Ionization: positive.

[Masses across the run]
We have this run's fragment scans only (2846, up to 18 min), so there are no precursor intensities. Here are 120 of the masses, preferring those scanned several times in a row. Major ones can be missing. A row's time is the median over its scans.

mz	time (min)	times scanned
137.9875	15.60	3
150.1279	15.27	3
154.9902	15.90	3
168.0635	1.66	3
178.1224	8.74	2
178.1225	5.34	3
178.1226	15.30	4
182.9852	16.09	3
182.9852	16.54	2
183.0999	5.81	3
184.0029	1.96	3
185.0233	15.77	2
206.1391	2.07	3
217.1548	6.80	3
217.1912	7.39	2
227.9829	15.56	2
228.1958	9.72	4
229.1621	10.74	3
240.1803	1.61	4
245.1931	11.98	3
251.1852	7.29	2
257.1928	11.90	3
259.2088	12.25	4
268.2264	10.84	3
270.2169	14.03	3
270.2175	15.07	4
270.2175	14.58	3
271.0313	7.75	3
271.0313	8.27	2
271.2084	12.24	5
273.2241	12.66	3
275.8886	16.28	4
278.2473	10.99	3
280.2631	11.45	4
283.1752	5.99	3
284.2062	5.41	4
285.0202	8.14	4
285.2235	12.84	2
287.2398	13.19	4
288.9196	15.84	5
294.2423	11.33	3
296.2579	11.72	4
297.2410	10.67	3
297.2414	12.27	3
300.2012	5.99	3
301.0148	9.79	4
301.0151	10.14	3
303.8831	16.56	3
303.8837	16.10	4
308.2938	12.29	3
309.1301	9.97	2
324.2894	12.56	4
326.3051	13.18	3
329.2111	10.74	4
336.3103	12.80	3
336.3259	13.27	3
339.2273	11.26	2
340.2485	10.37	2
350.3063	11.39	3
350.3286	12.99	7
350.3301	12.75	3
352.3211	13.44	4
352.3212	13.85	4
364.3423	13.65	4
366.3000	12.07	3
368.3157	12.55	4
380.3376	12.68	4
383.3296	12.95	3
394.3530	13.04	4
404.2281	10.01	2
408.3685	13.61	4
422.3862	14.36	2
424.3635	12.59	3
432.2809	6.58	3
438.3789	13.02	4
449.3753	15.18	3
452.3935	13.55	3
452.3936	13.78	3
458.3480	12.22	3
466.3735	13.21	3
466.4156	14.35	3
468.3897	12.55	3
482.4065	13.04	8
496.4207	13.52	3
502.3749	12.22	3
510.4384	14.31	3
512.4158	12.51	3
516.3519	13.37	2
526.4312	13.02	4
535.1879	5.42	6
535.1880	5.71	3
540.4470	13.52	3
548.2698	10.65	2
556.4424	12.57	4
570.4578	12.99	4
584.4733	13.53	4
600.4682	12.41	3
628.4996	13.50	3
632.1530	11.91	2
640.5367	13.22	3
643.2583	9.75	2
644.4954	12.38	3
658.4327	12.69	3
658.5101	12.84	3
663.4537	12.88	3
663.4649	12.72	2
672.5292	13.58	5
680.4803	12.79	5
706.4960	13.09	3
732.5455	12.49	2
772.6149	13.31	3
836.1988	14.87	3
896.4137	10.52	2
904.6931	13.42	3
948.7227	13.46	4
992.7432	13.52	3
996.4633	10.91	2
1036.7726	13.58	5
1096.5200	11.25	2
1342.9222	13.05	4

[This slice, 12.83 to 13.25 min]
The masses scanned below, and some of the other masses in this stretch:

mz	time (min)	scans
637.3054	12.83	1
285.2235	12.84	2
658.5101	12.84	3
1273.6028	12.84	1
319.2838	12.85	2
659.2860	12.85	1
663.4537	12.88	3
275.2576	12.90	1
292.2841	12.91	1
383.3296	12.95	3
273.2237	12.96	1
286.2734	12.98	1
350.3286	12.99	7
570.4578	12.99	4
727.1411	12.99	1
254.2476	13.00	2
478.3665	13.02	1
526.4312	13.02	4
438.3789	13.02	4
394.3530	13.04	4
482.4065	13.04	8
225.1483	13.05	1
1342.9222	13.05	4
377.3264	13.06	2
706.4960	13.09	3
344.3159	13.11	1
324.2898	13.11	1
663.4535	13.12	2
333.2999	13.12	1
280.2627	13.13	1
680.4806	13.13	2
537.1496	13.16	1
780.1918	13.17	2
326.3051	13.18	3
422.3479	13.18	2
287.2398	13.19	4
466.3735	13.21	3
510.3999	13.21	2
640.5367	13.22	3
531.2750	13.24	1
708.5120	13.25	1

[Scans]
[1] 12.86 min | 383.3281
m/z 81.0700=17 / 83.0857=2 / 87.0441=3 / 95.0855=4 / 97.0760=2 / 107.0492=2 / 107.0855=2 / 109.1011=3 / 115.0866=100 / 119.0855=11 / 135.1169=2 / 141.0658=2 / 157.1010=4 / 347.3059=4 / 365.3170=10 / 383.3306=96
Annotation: Formula candidates: C22H43N2O3+, score 0.76. Top candidate: [M+H]+ of C22H42N2O3. Under C22H43N2O3+: fragments: 365.3170 C22H41N2O2+, 119.0855 C9H11+, 115.0866 C5H11N2O+, 95.0855 C7H11+, 81.0700 C6H9+.

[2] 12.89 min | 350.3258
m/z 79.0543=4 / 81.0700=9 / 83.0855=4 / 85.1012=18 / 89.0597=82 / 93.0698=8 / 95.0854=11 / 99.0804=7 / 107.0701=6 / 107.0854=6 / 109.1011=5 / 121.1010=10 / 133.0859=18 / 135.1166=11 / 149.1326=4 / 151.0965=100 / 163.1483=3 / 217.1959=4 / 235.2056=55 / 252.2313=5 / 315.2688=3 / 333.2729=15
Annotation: [M+NH4]+ of C19H40O4; a weak lead is 2-[2-(2-tridecoxyethoxy)ethoxy]ethanol, CCCCCCCCCCCCCOCCOCCOCCO or something close to it. Class: Organooxygen compounds.
Assigned peaks:
252.2313 = C16H30NO+
151.0965 = C6H15O4+ (C13H29N lost)
149.1326 = C11H17+
135.1166 = C10H15+
121.1010 = C9H13+
109.1011 = C8H13+
107.0854 = C8H11+
107.0701 = C4H11O3+
99.0804 = C6H11O+
95.0854 = C7H11+
93.0698 = C7H9+
85.1012 = C6H13+
83.0855 = C6H11+
81.0700 = C6H9+
Ranked candidates for C19H40O4 [M+NH4]+:
0.26 2-[2-(2-tridecoxyethoxy)ethoxy]ethanol, CCCCCCCCCCCCCOCCOCCOCCO
0.74 none of these

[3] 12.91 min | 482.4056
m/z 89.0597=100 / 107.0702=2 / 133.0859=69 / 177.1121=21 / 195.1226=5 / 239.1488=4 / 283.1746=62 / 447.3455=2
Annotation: C25H56NO7+; most likely C25H52O7 as [M+NH4]+. No structure assigned. Class: Organooxygen compounds.
Assigned peaks:
283.1746 = C12H27O7+ (C13H29N lost)
239.1488 = C10H23O6+
195.1226 = C8H19O5+
Ranked candidates for C25H52O7 [M+NH4]+:
0.27 CCCCCCCCCCCCCOCCOCCOCCOCCOCCOCCO
0.08 CCCCCCCCCCCC(C)OCCOCCOCCOCCOCCOCCO (in silico)
0.65 none of these

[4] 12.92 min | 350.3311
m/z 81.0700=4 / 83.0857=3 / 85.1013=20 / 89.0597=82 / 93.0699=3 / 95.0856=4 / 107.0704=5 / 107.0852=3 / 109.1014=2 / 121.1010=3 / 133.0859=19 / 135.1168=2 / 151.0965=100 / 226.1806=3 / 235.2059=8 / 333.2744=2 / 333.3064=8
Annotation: Small ions: 133.0859 C6H13O3+, 107.0704 C4H11O3+, 89.0597 C4H9O2+, 85.1013 C6H13+. Often a marker: 133.0859 (polyethylene glycol unit), 89.0597 (polyethylene glycol unit); isomers are possible.

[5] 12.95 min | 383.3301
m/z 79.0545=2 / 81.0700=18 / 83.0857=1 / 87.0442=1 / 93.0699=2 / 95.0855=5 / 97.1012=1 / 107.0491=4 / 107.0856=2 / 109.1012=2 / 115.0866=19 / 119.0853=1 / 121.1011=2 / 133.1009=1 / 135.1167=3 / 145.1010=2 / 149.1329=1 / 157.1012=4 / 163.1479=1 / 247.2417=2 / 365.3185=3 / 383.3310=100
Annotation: Ion formula C27H43O+; adduct and structure open. Class: Steroids and steroid derivatives.
Assigned peaks:
383.3310 = C27H43O+ (precursor)
365.3185 = C27H41+ (H2O lost)
247.2417 = C18H31+ (C9H12O lost)
163.1479 = C12H19+
157.1012 = C12H13+
149.1329 = C11H17+
145.1010 = C11H13+
135.1167 = C10H15+
133.1009 = C10H13+
121.1011 = C9H13+
119.0853 = C9H11+
109.1012 = C8H13+
107.0856 = C8H11+
107.0491 = C7H7O+
97.1012 = C7H13+
95.0855 = C7H11+
93.0699 = C7H9+
83.0857 = C6H11+
81.0700 = C6H9+
79.0545 = C6H7+
Ranked candidates for C27H42O [M+H]+:
0.28 3,5-cholestadien-7-one, CC(C)CCCC(C)C1CCC2C3C(=O)C=C4C=CCCC4(C)C3CCC12C
0.20 CC(C)CCCC(C)C1CCC2C3=CC=C4CC(=O)CCC4(C)C3CCC21C
0.04 CC(C)CCCC(C)C1CCC2C3C(C=O)=C4C=CCCC4(C)C3CCC12C
0.48 none of these

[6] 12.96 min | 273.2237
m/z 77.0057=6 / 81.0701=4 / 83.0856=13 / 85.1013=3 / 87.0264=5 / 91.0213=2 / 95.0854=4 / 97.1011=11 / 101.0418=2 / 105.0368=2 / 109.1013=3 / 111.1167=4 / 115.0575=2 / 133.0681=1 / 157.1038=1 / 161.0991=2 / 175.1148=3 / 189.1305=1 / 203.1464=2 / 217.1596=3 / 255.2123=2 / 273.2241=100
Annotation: C16H33OS+; most likely C16H32OS as [M+H]+. No structure assigned.
Assigned peaks:
273.2241 = C16H33OS+ (precursor)
203.1464 = C11H23OS+ (C5H10 lost)
189.1305 = C10H21OS+ (C6H12 lost)
175.1148 = C9H19OS+ (C7H14 lost)
161.0991 = C8H17OS+ (C8H16 lost)
157.1038 = C9H17S+ (C7H16O lost)
133.0681 = C6H13OS+ (C10H20 lost)
115.0575 = C6H11S+ (C10H22O lost)
111.1167 = C8H15+ (C8H18OS lost)
109.1013 = C8H13+
105.0368 = C4H9OS+ (C12H24 lost)
101.0418 = C5H9S+ (C11H24O lost)
97.1011 = C7H13+ (C9H20OS lost)
95.0854 = C7H11+
91.0213 = C3H7OS+ (C13H26 lost)
87.0264 = C4H7S+ (C12H26O lost)
85.1013 = C6H13+ (C10H20OS lost)
83.0856 = C6H11+ (C10H22OS lost)
81.0701 = C6H9+
77.0057 = C2H5OS+ (C14H28 lost)

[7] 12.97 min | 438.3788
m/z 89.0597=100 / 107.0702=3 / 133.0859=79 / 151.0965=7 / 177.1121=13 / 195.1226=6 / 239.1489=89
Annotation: C23H52NO6+; most likely C23H48O6 as [M+NH4]+. No structure assigned. Class: Organooxygen compounds.
Assigned peaks:
239.1489 = C10H23O6+ (C13H29N lost)
195.1226 = C8H19O5+
151.0965 = C6H15O4+
Ranked candidates for C23H48O6 [M+NH4]+:
0.20 2-[2-[2-[2-(2-tridecoxyethoxy)ethoxy]ethoxy]ethoxy]ethanol, CCCCCCCCCCCCCOCCOCCOCCOCCOCCO
0.11 CCCCCCCCCCCC(C)OCCOCCOCCOCCOCCO (in silico)
0.69 none of these

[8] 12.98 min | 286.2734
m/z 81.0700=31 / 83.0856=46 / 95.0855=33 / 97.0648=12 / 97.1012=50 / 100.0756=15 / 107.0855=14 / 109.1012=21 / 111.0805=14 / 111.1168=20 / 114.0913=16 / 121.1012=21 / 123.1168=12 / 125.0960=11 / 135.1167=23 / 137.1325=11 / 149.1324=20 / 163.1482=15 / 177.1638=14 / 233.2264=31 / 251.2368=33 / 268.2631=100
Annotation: Ion formula C17H36NO2+; adduct and structure open. Class: Fatty Acyls.
Assigned peaks:
268.2631 = C17H34NO+ (H2O lost)
251.2368 = C17H31O+ (H2O + NH3 lost)
233.2264 = C17H29+ (2 H2O + NH3 lost)
149.1324 = C11H17+
137.1325 = C10H17+
135.1167 = C10H15+
125.0960 = C8H13O+
123.1168 = C9H15+
121.1012 = C9H13+
114.0913 = C6H12NO+ (C11H24O lost)
111.1168 = C8H15+ (C9H21NO2 lost)
111.0805 = C7H11O+
109.1012 = C8H13+
107.0855 = C8H11+
100.0756 = C5H10NO+ (C12H26O lost)
97.1012 = C7H13+ (C10H23NO2 lost)
97.0648 = C6H9O+
95.0855 = C7H11+
83.0856 = C6H11+
81.0700 = C6H9+

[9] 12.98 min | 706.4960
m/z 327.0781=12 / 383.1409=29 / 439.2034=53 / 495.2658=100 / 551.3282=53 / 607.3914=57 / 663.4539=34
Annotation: Formula candidates: C44H69NO4P+, score 0.10.

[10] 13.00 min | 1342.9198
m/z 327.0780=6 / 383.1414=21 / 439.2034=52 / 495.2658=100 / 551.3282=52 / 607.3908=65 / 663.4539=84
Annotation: Ion formula C84H130NO8P2+; adduct and structure open. This ion alone may not settle the call. Some main peaks are unassigned, so the spectrum may be mixed.

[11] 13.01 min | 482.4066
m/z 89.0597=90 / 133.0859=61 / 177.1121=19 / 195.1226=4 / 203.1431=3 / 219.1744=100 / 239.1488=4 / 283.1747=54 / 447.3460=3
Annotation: C25H56NO7+; most likely C25H52O7 as [M+NH4]+. No structure assigned. Class: Organooxygen compounds.
Assigned peaks:
283.1747 = C12H27O7+ (C13H29N lost)
219.1744 = C15H23O+
195.1226 = C8H19O5+
Ranked candidates for C25H52O7 [M+NH4]+:
0.27 CCCCCCCCCCCCCOCCOCCOCCOCCOCCOCCO
0.08 CCCCCCCCCCCC(C)OCCOCCOCCOCCOCCOCCO (in silico)
0.65 none of these

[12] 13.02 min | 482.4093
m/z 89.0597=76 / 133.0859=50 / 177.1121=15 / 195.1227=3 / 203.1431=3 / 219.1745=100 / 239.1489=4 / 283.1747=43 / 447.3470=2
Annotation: Small ions: 133.0859 C6H13O3+, 89.0597 C4H9O2+. Often a marker: 133.0859 (polyethylene glycol unit), 89.0597 (polyethylene glycol unit); isomers are possible.

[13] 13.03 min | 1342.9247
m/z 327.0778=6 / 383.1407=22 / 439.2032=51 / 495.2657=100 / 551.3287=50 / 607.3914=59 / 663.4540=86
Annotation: Ion formula C84H130NO8P2+; adduct and structure open. This ion alone may not settle the call. Some main peaks are unassigned, so the spectrum may be mixed.

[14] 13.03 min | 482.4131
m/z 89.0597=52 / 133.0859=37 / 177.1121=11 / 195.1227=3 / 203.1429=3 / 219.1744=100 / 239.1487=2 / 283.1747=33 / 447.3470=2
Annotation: Small ions: 133.0859 C6H13O3+, 89.0597 C4H9O2+. Often a marker: 133.0859 (polyethylene glycol unit), 89.0597 (polyethylene glycol unit); isomers are possible.

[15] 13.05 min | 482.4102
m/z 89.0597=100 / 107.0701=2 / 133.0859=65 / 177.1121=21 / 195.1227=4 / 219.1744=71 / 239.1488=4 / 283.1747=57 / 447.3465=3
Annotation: Small ions: 133.0859 C6H13O3+, 89.0597 C4H9O2+. Often a marker: 133.0859 (polyethylene glycol unit), 89.0597 (polyethylene glycol unit); isomers are possible.

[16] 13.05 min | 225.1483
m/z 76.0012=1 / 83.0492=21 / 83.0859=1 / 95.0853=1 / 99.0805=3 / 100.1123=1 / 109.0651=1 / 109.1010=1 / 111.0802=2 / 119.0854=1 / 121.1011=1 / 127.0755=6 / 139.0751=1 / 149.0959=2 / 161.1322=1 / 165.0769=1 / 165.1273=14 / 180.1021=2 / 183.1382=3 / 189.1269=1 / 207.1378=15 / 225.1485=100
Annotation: Ion formula C13H21O3+; adduct and structure open.
Assigned peaks:
225.1485 = C13H21O3+ (precursor)
207.1378 = C13H19O2+ (H2O lost)
189.1269 = C13H17O+ (2 H2O lost)
183.1382 = C11H19O2+ (C2H2O lost)
165.1273 = C11H17O+ (C2H4O2 lost)
161.1322 = C12H17+ (CH2O2 + H2O lost)
149.0959 = C10H13O+ (C3H8O2 lost)
139.0751 = C8H11O2+ (C5H10O lost)
127.0755 = C7H11O2+ (C6H10O lost)
119.0854 = C9H11+ (C4H10O3 lost)
111.0802 = C7H11O+ (C6H10O2 lost)
109.1010 = C8H13+ (C5H8O3 lost)
99.0805 = C6H11O+ (C7H10O2 lost)
95.0853 = C7H11+ (C6H10O3 lost)
83.0492 = C5H7O+ (C8H14O2 lost)

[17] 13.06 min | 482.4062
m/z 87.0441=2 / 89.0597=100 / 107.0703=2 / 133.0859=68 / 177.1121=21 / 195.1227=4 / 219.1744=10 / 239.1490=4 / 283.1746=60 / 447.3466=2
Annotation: C25H56NO7+; most likely C25H52O7 as [M+NH4]+. No structure assigned. Class: Organooxygen compounds.
Assigned peaks:
283.1746 = C12H27O7+ (C13H29N lost)
239.1490 = C10H23O6+
219.1744 = C15H23O+
195.1227 = C8H19O5+
Ranked candidates for C25H52O7 [M+NH4]+:
0.27 CCCCCCCCCCCCCOCCOCCOCCOCCOCCOCCO
0.08 CCCCCCCCCCCC(C)OCCOCCOCCOCCOCCOCCO (in silico)
0.65 none of these

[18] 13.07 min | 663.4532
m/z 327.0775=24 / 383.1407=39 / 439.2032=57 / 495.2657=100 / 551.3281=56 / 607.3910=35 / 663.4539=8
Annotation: Level 2: Tris(2,4-di-tert-butylphenyl)phosphate | C42H63O4P | [M+H]+ | CC(C)(C)c1ccc(OP(=O)(Oc2ccc(C(C)(C)C)cc2C(C)(C)C)Oc2ccc(C(C)(C)C)cc2C(C)(C)C)c(C(C)(C)C)c1. Class: Organic acids and derivatives / Organic phosphoric acids and derivatives.
Assigned peaks:
663.4539 = C42H64O4P+ (precursor)
607.3910 = C38H56O4P+ (C4H8 lost)
551.3281 = C34H48O4P+ (C8H16 lost)
495.2657 = C30H40O4P+ (C12H24 lost)
439.2032 = C26H32O4P+
383.1407 = C22H24O4P+

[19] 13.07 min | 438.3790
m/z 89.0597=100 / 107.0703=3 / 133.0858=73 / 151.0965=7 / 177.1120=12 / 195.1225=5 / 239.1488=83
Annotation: C23H52NO6+; most likely C23H48O6 as [M+NH4]+. No structure assigned. Class: Organooxygen compounds.
Assigned peaks:
239.1488 = C10H23O6+ (C13H29N lost)
195.1225 = C8H19O5+
151.0965 = C6H15O4+
Ranked candidates for C23H48O6 [M+NH4]+:
0.20 2-[2-[2-[2-(2-tridecoxyethoxy)ethoxy]ethoxy]ethoxy]ethanol, CCCCCCCCCCCCCOCCOCCOCCOCCOCCO
0.11 CCCCCCCCCCCC(C)OCCOCCOCCOCCOCCO (in silico)
0.69 none of these

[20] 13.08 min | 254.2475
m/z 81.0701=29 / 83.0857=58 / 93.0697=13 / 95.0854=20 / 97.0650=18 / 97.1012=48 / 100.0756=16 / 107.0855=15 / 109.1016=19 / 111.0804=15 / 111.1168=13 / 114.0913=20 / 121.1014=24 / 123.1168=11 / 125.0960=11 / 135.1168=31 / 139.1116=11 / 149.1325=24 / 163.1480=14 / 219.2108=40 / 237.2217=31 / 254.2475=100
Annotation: C16H32NO+; most likely C16H31NO as [M+H]+. No structure assigned. Class: Fatty Acyls.
Assigned peaks:
254.2475 = C16H32NO+ (precursor)
237.2217 = C16H29O+ (NH3 lost)
219.2108 = C16H27+ (H2O + NH3 lost)
139.1116 = C9H15O+ (C7H17N lost)
135.1168 = C10H15+
125.0960 = C8H13O+ (C8H19N lost)
123.1168 = C9H15+ (C7H17NO lost)
121.1014 = C9H13+
114.0913 = C6H12NO+ (C10H20 lost)
111.1168 = C8H15+ (C8H17NO lost)
111.0804 = C7H11O+ (C9H21N lost)
109.1016 = C8H13+ (C8H19NO lost)
107.0855 = C8H11+
100.0756 = C5H10NO+ (C11H22 lost)
97.1012 = C7H13+ (C9H19NO lost)
97.0650 = C6H9O+ (C10H23N lost)
95.0854 = C7H11+ (C9H21NO lost)
93.0697 = C7H9+
83.0857 = C6H11+ (C10H21NO lost)
81.0701 = C6H9+ (C10H23NO lost)

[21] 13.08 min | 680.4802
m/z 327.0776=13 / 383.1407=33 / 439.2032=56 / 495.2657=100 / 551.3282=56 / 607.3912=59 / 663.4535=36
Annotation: Comes out with scan 18, and the two masses fit one molecule, C42H63O4P, as [M+H]+ there and [M+NH4]+ here. Likely Tris(2,4-di-tert-butylphenyl)phosphate, CC(C)(C)c1ccc(OP(=O)(Oc2ccc(C(C)(C)C)cc2C(C)(C)C)Oc2ccc(C(C)(C)C)cc2C(C)(C)C)c(C(C)(C)C)c1 (C42H63O4P, [M+NH4]+). Class: Organic phosphoric acids and derivatives.
Assigned peaks:
663.4535 = C42H64O4P+ (NH3 lost)
607.3912 = C38H56O4P+ (C4H11N lost)
551.3282 = C34H48O4P+ (C8H19N lost)
495.2657 = C30H40O4P+ (C12H27N lost)
439.2032 = C26H32O4P+
383.1407 = C22H24O4P+
327.0776 = C18H16O4P+
Ranked candidates for C42H63O4P [M+NH4]+:
0.84 Tris(2,4-di-tert-butylphenyl)phosphate, CC(C)(C)c1ccc(OP(=O)(Oc2ccc(C(C)(C)C)cc2C(C)(C)C)Oc2ccc(C(C)(C)C)cc2C(C)(C)C)c(C(C)(C)C)c1
0.16 none of these

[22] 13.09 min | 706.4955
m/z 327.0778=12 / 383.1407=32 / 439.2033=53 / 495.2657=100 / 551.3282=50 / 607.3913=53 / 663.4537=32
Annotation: Formula candidates: C44H69NO4P+, score 0.10.

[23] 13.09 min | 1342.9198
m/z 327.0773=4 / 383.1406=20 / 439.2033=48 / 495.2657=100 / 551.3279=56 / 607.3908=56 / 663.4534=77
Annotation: Comes out with scan 18, and the two masses fit one molecule, C42H63O4P, as [M+H]+ there and [2M+NH4]+ here. So this ion is probably C84H130NO8P2+.

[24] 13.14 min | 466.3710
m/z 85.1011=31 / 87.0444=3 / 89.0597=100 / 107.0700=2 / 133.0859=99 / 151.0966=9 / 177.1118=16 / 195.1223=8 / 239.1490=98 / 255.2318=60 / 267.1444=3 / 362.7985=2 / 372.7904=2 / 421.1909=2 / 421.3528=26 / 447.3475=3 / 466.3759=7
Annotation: [M+NH4]+ of C24H48O7; a weak lead is CCCCCCCCCCCCCC(=O)OCCOCCOCCOCCOCCO or something close to it.
Assigned peaks:
466.3759 = C24H52NO7+ (precursor)
421.3528 = C23H49O6+ (CH3NO lost)
255.2318 = C16H31O2+
239.1490 = C10H23O6+
195.1223 = C8H19O5+
151.0966 = C6H15O4+
85.1011 = C6H13+
Ranked candidates for C24H48O7 [M+NH4]+:
0.30 CCCCCCCCCCCCCC(=O)OCCOCCOCCOCCOCCO
0.70 none of these

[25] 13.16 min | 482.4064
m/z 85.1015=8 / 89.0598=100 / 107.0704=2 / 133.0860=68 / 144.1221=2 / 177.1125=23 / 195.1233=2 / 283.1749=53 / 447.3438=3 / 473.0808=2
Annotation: C25H56NO7+; most likely C25H52O7 as [M+NH4]+. No structure assigned. Class: Organooxygen compounds.
Assigned peaks:
283.1749 = C12H27O7+ (C13H29N lost)
85.1015 = C6H13+
Ranked candidates for C25H52O7 [M+NH4]+:
0.27 CCCCCCCCCCCCCOCCOCCOCCOCCOCCOCCO
0.08 CCCCCCCCCCCC(C)OCCOCCOCCOCCOCCOCCO (in silico)
0.65 none of these

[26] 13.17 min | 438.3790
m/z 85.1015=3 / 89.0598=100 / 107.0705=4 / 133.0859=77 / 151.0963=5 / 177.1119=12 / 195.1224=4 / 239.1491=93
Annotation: C23H52NO6+; most likely C23H48O6 as [M+NH4]+. No structure assigned. Class: Organooxygen compounds.
Assigned peaks:
239.1491 = C10H23O6+ (C13H29N lost)
195.1224 = C8H19O5+
151.0963 = C6H15O4+
Ranked candidates for C23H48O6 [M+NH4]+:
0.20 2-[2-[2-[2-(2-tridecoxyethoxy)ethoxy]ethoxy]ethoxy]ethanol, CCCCCCCCCCCCCOCCOCCOCCOCCOCCO
0.11 CCCCCCCCCCCC(C)OCCOCCOCCOCCOCCO (in silico)
0.69 none of these

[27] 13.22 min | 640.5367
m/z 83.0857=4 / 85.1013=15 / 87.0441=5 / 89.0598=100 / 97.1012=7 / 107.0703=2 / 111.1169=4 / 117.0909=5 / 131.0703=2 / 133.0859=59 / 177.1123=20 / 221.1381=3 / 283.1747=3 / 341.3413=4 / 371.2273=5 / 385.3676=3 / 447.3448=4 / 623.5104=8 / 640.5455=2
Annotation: [M+NH4]+ of C34H70O9; a weak lead is CCCCCCCCCCCCCCCCCCOCCOCCOCCOCCOCCOCCOCCOCCO or something close to it. Class: Organooxygen compounds.
Assigned peaks:
623.5104 = C34H71O9+ (NH3 lost)
371.2273 = C16H35O9+
341.3413 = C22H45O2+
117.0909 = C6H13O2+
111.1169 = C8H15+
97.1012 = C7H13+
87.0441 = C4H7O2+
85.1013 = C6H13+

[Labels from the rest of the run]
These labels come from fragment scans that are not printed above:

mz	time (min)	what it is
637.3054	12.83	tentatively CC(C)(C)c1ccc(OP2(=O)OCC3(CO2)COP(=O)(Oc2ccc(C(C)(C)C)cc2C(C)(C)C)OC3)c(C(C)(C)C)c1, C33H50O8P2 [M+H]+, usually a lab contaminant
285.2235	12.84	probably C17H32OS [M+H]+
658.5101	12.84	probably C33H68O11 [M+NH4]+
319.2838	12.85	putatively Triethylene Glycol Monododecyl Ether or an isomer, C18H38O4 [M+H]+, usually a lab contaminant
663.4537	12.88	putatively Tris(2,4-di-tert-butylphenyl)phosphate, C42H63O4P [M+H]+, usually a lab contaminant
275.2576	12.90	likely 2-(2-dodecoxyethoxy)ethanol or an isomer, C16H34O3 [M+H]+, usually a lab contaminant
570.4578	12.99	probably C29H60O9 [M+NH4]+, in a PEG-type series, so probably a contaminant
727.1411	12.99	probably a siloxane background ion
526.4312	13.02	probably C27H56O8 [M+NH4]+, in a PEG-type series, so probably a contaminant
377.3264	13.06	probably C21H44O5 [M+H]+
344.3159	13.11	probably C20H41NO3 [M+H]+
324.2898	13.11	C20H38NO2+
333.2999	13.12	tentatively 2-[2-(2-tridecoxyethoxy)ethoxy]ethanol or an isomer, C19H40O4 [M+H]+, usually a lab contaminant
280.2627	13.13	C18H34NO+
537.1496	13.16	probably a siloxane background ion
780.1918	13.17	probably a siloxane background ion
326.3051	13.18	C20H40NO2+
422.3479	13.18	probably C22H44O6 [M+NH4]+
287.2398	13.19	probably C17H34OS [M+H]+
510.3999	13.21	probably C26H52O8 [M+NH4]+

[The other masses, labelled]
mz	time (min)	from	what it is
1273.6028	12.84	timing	probably [2M+H]+ of the molecule that gives 637.3054 (C33H50O8P2), usually a lab contaminant
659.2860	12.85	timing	probably [M+Na]+ of the molecule that gives 637.3054 (C33H50O8P2), usually a lab contaminant
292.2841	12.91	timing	probably [M+NH4]+ of the molecule that gives 275.2576 (likely 2-(2-dodecoxyethoxy)ethanol or an isomer), usually a lab contaminant
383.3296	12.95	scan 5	C27H43O+
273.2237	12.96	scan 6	probably C16H32OS [M+H]+
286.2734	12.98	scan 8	C17H36NO2+
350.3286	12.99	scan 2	tentatively 2-[2-(2-tridecoxyethoxy)ethoxy]ethanol or an isomer, C19H40O4 [M+NH4]+, usually a lab contaminant
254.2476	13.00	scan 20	probably C16H31NO [M+H]+
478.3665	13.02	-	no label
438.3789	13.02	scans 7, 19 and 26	probably C23H48O6 [M+NH4]+, in a PEG-type series, so probably a contaminant
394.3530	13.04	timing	probably [M+NH4]+ of the molecule that gives 377.3264 (C21H44O5)
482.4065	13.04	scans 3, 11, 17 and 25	probably C25H52O7 [M+NH4]+, in a PEG-type series, so probably a contaminant
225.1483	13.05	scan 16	C13H21O3+
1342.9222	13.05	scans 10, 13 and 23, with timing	probably [2M+NH4]+ of the molecule that gives 663.4535 (putatively Tris(2,4-di-tert-butylphenyl)phosphate), usually a lab contaminant
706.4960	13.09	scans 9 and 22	no label
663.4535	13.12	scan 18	putatively Tris(2,4-di-tert-butylphenyl)phosphate, C42H63O4P [M+H]+, usually a lab contaminant
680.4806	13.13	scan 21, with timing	probably [M+NH4]+ of the molecule that gives 663.4535 (putatively Tris(2,4-di-tert-butylphenyl)phosphate), usually a lab contaminant
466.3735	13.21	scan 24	tentatively CCCCCCCCCCCCCC(=O)OCCOCCOCCOCCOCCO or an isomer, C24H48O7 [M+NH4]+, usually a lab contaminant
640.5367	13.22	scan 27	tentatively CCCCCCCCCCCCCCCCCCOCCOCCOCCOCCOCCOCCOCCOCCO or an isomer, C34H70O9 [M+NH4]+, usually a lab contaminant
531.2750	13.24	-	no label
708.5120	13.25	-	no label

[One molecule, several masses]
- At 12.83 min, 3 masses probably come from one molecule, tentatively CC(C)(C)c1ccc(OP2(=O)OCC3(CO2)COP(=O)(Oc2ccc(C(C)(C)C)cc2C(C)(C)C)OC3)c(C(C)(C)C)c1 (C33H50O8P2), usually a lab contaminant: 637.3054 [M+H]+, 659.2860 [M+Na]+ and 1273.6028 [2M+H]+.
- At 12.90 min, 2 masses probably come from one molecule, likely 2-(2-dodecoxyethoxy)ethanol or an isomer (C16H34O3), usually a lab contaminant: 275.2576 [M+H]+ and 292.2841 [M+NH4]+.
- At 13.06 min, 2 masses probably come from one molecule, C21H44O5: 377.3264 [M+H]+ and 394.3530 [M+NH4]+.
- At 13.12 min, 3 masses probably come from one molecule, putatively Tris(2,4-di-tert-butylphenyl)phosphate (C42H63O4P), usually a lab contaminant: 663.4535 [M+H]+, 680.4806 [M+NH4]+ and 1342.9222 [2M+NH4]+.